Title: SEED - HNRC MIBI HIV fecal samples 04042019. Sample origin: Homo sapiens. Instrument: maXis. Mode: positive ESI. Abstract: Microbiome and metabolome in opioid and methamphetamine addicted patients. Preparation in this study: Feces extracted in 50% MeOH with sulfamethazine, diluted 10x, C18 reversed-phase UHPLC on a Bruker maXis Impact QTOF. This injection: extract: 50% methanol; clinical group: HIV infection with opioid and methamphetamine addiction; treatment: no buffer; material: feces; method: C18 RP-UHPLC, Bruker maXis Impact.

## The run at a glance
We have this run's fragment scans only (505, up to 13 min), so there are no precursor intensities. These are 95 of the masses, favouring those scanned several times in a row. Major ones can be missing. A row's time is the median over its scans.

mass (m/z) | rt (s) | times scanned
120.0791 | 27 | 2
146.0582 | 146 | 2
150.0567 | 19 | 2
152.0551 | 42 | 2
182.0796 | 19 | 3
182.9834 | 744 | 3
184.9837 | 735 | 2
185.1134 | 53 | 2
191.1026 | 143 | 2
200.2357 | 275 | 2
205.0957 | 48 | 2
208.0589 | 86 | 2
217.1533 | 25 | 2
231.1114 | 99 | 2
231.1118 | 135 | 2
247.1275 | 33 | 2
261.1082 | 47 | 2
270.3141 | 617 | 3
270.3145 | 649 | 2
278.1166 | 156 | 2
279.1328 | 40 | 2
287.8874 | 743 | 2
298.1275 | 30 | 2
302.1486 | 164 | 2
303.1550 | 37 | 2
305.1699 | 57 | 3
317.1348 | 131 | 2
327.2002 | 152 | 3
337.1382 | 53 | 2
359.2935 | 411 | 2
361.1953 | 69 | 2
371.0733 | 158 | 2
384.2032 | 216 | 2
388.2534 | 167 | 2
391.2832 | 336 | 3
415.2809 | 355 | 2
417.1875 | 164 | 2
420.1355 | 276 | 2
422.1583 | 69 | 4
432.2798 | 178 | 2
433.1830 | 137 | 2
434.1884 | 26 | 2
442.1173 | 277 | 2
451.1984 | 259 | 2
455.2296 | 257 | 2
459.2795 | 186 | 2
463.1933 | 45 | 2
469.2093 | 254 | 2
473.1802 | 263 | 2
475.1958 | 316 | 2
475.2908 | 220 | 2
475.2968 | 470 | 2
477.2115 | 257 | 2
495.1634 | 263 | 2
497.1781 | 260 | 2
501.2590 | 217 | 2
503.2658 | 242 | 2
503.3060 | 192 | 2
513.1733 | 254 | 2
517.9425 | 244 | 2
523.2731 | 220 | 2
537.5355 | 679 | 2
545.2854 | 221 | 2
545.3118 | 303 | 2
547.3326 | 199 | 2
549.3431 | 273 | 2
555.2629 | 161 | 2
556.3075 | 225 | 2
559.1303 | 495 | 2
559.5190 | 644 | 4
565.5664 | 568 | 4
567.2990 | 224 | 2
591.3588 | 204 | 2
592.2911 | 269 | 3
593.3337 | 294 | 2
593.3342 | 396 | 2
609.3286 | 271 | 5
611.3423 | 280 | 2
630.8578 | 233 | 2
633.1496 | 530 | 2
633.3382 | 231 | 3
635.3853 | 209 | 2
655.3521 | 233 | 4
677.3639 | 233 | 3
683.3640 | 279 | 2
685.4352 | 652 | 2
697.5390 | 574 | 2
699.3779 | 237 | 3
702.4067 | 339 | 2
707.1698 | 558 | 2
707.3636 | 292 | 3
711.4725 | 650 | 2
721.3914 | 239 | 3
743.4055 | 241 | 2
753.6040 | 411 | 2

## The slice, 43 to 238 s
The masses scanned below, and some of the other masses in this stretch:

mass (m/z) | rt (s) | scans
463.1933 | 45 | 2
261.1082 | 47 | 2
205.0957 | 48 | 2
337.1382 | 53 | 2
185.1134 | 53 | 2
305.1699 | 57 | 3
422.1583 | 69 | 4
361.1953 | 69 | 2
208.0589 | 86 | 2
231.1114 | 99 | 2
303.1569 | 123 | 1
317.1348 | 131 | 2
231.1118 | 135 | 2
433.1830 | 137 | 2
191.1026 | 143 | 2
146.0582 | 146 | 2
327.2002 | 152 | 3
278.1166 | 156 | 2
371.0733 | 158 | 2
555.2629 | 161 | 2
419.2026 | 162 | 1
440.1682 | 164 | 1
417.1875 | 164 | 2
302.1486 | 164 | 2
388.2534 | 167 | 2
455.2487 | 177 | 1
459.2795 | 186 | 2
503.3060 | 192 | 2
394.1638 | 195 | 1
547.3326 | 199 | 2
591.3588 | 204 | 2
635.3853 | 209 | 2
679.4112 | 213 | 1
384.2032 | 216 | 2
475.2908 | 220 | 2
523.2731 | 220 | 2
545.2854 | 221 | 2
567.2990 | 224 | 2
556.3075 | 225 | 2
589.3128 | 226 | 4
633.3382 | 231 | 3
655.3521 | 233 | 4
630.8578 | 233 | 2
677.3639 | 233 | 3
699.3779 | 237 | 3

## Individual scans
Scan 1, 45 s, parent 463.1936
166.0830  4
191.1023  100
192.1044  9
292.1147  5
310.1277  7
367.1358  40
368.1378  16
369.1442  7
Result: [M+H]+ of C20H26N6O7; a weak lead is O=C(O)C1OC(Nc2nc(NC3CC3)c3ncn(C4C=CC(CO)C4)c3n2)C(O)C(O)C1O or something close to it.
Chance of each structure for C20H26N6O7 [M+H]+:
O=C(O)C1OC(Nc2nc(NC3CC3)c3ncn(C4C=CC(CO)C4)c3n2)C(O)C(O)C1O 0.41
abacavir 5'-glucuronide, Nc1nc(NC2CC2)c2ncn(C3C=CC(COC4OC(C(=O)O)C(O)C(O)C4O)C3)c2n1 0.24
other 0.35
Peak assignments:
m/z 292.1147 C15H18NO5+
m/z 369.1442 C14H21N6O6+ (loss of C6H6O)

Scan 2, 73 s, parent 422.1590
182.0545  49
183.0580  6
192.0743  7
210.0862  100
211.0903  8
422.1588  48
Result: Tentatively O=c1n(CCCN2CCN(c3ccc(O)c(Cl)c3)CC2)nc2n1C=CC(O)C2O (C19H24ClN5O4, [M+H]+).
Chance of each structure for C19H24ClN5O4 [M+H]+:
O=c1n(CCCN2CCN(c3ccc(O)c(Cl)c3)CC2)nc2n1C=CC(O)C2O 0.50
other 0.50

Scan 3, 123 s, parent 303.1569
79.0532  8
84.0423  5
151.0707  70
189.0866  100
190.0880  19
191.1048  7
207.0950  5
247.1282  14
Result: C14H19N6O2+; most likely C14H18N6O2 as [M+H]+. No structure assigned. Class: Nucleoside and nucleotide analogues.
Peak assignments:
m/z 79.0532 C6H7+
m/z 84.0423 C4H6NO+
m/z 189.0866 C8H9N6+
m/z 207.0950 C8H11N6O+ (loss of C6H8O)
m/z 247.1282 C11H15N6O+ (loss of C3H4O)

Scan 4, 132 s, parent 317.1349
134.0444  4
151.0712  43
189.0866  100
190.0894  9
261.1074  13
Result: Tentative formulas, best first: C13H21N2O7+, score 0.20.

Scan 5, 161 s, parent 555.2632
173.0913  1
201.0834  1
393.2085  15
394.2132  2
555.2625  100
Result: C22H44NaO14+; most likely C22H44O14 as [M+Na]+. No structure assigned.
Chance of each structure for C22H44O14 [M+Na]+:
OCCOCCOCCOCCOCCOCCOCCOCCOC1OC(CO)C(O)C(O)C1O (in silico) 0.18
other 0.82

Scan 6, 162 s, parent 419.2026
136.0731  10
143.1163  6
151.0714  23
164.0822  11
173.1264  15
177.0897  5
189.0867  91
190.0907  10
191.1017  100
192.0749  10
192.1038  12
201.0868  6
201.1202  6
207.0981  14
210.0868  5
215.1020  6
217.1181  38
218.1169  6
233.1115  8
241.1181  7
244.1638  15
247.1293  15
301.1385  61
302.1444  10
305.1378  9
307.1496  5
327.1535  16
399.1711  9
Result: Tentative formulas, best first: C18H31N2O9+, score 0.18.

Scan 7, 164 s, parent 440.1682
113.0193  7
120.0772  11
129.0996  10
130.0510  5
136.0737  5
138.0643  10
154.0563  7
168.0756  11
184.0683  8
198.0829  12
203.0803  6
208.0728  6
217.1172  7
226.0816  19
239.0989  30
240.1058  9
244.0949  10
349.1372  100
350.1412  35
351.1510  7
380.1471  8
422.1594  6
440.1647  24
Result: Tentative formulas, best first: C16H30N3O9S+, score 0.33.

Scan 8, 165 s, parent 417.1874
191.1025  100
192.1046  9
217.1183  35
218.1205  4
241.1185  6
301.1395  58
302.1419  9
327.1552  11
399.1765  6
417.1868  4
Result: Tentative formulas, best first: C19H33N2O4S2+, score 0.11.

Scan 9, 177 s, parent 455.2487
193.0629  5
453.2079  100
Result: Ion formula probably C20H39O11+. A better scan would help confirm this. Much of the strong signal is not assigned to this ion.

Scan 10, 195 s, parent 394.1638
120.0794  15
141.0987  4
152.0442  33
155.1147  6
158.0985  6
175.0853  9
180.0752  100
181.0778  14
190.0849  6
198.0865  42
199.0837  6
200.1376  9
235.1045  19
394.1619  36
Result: Tentative formulas, best first: C15H28N3O7S+, score 0.08.

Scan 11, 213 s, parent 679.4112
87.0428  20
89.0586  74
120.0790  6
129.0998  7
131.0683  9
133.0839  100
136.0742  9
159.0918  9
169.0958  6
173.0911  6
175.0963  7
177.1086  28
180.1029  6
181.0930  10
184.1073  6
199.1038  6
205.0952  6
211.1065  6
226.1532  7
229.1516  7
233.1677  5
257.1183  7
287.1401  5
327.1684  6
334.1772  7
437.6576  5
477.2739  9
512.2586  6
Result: Likely HO-PEG15-OH, OCCOCCOCCOCCOCCOCCOCCOCCOCCOCCOCCOCCOCCOCCOCCO (C30H62O16, [M+H]+). Class: Organooxygen compounds.
Chance of each structure for C30H62O16 [M+H]+:
HO-PEG15-OH, OCCOCCOCCOCCOCCOCCOCCOCCOCCOCCOCCOCCOCCOCCOCCO 0.80
other 0.20
Peak assignments:
m/z 87.0428 C4H7O2+
m/z 89.0586 C4H9O2+ (piece *CCOCCO)
m/z 131.0683 C6H11O3+
m/z 133.0839 C6H13O3+ (piece *CCOCCOCCO)
m/z 175.0963 C8H15O4+
m/z 177.1086 C8H17O4+ (piece *CCOCCOCCOCCO)
m/z 257.1183 C9H21O8+
m/z 287.1401 C21H19O+
m/z 327.1684 C24H23O+

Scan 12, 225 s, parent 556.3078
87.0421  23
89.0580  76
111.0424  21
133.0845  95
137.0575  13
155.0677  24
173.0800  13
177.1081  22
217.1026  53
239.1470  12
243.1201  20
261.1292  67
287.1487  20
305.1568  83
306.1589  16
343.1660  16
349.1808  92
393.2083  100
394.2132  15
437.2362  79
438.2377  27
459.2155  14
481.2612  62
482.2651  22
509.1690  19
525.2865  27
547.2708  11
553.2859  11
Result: Tentative formulas, best first: C28H46NO10+, score 0.22. Small ions: 89.0580 C4H9O2+, 87.0421 C4H7O2+.

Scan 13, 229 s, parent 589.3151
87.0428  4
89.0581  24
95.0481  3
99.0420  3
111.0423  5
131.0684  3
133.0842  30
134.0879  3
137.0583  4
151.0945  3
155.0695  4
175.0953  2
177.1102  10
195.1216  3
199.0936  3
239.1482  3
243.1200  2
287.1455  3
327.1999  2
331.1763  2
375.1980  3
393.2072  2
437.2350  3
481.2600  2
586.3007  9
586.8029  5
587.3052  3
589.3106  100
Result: Small ions: 89.0581 C4H9O2+, 87.0428 C4H7O2+.

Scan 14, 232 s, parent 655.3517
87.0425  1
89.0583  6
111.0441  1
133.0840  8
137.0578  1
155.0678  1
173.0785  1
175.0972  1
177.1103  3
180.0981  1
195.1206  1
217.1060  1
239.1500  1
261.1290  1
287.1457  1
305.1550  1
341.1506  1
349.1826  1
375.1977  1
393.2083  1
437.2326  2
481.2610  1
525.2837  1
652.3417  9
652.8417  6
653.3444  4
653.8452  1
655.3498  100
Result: Ion formula probably C30H55O15+. A better scan would help confirm this.
Peak assignments:
m/z 87.0425 C4H7O2+
m/z 89.0583 C4H9O2+
m/z 111.0441 C6H7O2+
m/z 133.0840 C6H13O3+
m/z 137.0578 C8H9O2+
m/z 155.0678 C8H11O3+
m/z 173.0785 C8H13O4+
m/z 177.1103 C8H17O4+
m/z 195.1206 C8H19O5+
m/z 217.1060 C10H17O5+
m/z 261.1290 C12H21O6+
m/z 287.1457 C14H23O6+
m/z 305.1550 C14H25O7+
m/z 341.1506 C24H21O2+
m/z 349.1826 C16H29O8+
m/z 375.1977 C18H31O8+
m/z 393.2083 C18H33O9+
m/z 437.2326 C20H37O10+
m/z 481.2610 C22H41O11+
m/z 525.2837 C24H45O12+

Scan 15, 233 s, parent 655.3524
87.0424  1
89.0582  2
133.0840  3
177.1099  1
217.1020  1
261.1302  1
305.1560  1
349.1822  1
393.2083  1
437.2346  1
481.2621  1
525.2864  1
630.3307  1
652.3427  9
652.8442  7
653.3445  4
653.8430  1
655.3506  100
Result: Ion formula probably C30H55O15+. A better scan would help confirm this.

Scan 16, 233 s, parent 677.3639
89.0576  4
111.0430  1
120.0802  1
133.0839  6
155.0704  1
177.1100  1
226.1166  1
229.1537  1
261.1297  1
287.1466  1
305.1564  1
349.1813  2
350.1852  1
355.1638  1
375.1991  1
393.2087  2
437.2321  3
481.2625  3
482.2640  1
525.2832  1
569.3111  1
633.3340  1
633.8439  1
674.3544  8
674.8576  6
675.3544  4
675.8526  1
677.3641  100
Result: Small ions: 89.0576 C4H9O2+.

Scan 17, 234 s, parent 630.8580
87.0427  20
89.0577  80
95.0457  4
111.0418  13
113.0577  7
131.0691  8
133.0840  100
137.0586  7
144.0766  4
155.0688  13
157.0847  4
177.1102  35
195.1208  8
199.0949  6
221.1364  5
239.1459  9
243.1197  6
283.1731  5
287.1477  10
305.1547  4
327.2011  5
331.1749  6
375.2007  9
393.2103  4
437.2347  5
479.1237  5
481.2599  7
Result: Small ions: 89.0577 C4H9O2+, 87.0427 C4H7O2+.

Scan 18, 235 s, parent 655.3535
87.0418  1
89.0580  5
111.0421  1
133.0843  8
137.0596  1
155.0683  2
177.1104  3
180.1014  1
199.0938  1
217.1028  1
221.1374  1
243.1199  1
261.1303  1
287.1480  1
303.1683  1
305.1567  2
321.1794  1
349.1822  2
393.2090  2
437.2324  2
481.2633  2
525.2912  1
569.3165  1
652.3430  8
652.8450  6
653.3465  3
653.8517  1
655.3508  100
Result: Ion formula probably C30H55O15+. A better scan would help confirm this.
Peak assignments:
m/z 87.0418 C4H7O2+
m/z 89.0580 C4H9O2+
m/z 111.0421 C6H7O2+
m/z 133.0843 C6H13O3+
m/z 137.0596 C8H9O2+
m/z 155.0683 C8H11O3+
m/z 177.1104 C8H17O4+
m/z 199.0938 C10H15O4+
m/z 217.1028 C10H17O5+
m/z 221.1374 C10H21O5+
m/z 243.1199 C12H19O5+
m/z 261.1303 C12H21O6+
m/z 287.1480 C14H23O6+
m/z 303.1683 C22H23O+
m/z 305.1567 C14H25O7+
m/z 321.1794 C22H25O2+
m/z 349.1822 C16H29O8+
m/z 393.2090 C18H33O9+
m/z 437.2324 C20H37O10+
m/z 481.2633 C22H41O11+

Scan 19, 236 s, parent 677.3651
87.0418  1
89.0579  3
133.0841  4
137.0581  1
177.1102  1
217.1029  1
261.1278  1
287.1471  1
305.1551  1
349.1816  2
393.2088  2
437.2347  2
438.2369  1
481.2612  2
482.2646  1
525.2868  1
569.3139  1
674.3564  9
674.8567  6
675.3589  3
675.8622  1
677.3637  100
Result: Small ions: 89.0579 C4H9O2+, 87.0418 C4H7O2+.

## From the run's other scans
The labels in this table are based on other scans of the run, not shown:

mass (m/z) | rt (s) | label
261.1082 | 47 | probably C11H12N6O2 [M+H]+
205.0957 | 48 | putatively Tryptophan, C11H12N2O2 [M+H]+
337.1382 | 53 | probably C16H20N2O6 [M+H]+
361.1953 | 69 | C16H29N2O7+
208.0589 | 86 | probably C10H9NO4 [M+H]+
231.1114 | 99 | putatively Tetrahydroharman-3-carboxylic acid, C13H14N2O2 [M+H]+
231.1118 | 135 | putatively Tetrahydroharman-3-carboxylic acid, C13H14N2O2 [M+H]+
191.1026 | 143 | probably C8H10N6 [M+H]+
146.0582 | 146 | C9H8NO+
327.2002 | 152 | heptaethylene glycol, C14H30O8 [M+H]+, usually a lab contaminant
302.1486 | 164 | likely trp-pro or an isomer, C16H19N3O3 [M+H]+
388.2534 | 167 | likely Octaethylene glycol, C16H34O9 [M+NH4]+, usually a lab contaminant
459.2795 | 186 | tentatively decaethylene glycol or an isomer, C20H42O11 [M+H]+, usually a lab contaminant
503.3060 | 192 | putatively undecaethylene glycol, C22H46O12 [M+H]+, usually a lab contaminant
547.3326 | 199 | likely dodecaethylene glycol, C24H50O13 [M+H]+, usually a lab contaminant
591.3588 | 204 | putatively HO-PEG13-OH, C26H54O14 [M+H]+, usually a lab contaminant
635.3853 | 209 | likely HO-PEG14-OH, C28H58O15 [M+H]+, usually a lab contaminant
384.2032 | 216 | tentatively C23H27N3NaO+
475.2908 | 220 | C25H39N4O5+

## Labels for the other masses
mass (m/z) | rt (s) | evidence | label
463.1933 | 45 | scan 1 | tentatively O=C(O)C1OC(Nc2nc(NC3CC3)c3ncn(C4C=CC(CO)C4)c3n2)C(O)C(O)C1O or an isomer, C20H26N6O7 [M+H]+
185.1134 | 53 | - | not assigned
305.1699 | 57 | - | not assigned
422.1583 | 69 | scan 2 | tentatively O=c1n(CCCN2CCN(c3ccc(O)c(Cl)c3)CC2)nc2n1C=CC(O)C2O, C19H24ClN5O4 [M+H]+
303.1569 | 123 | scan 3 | probably C14H18N6O2 [M+H]+
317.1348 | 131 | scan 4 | not assigned
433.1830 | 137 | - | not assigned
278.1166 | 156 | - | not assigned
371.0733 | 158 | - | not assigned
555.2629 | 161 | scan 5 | probably C22H44O14 [M+Na]+
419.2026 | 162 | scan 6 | not assigned
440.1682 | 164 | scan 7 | not assigned
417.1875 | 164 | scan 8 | not assigned
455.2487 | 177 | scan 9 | tentatively C20H39O11+ (the spectrum may be mixed)
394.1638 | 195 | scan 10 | not assigned
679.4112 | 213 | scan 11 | likely HO-PEG15-OH, C30H62O16 [M+H]+, usually a lab contaminant
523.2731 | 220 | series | probably an ethoxylated polymer, one of a series with steps of C2H4O
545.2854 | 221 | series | probably an ethoxylated polymer, one of a series with steps of C2H4O
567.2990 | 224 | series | probably an ethoxylated polymer, one of a series with steps of C2H4O
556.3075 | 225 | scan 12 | not assigned
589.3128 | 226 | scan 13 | not assigned
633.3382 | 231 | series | probably an ethoxylated polymer, one of a series with steps of C2H4O
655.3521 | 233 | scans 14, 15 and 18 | tentatively C30H55O15+, in a PEG-type series, so probably a contaminant
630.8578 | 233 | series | probably an ethoxylated polymer, one of a series with steps of C2H4O
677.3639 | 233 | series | probably an ethoxylated polymer, one of a series with steps of C2H4O
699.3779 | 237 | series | probably an ethoxylated polymer, one of a series with steps of C2H4O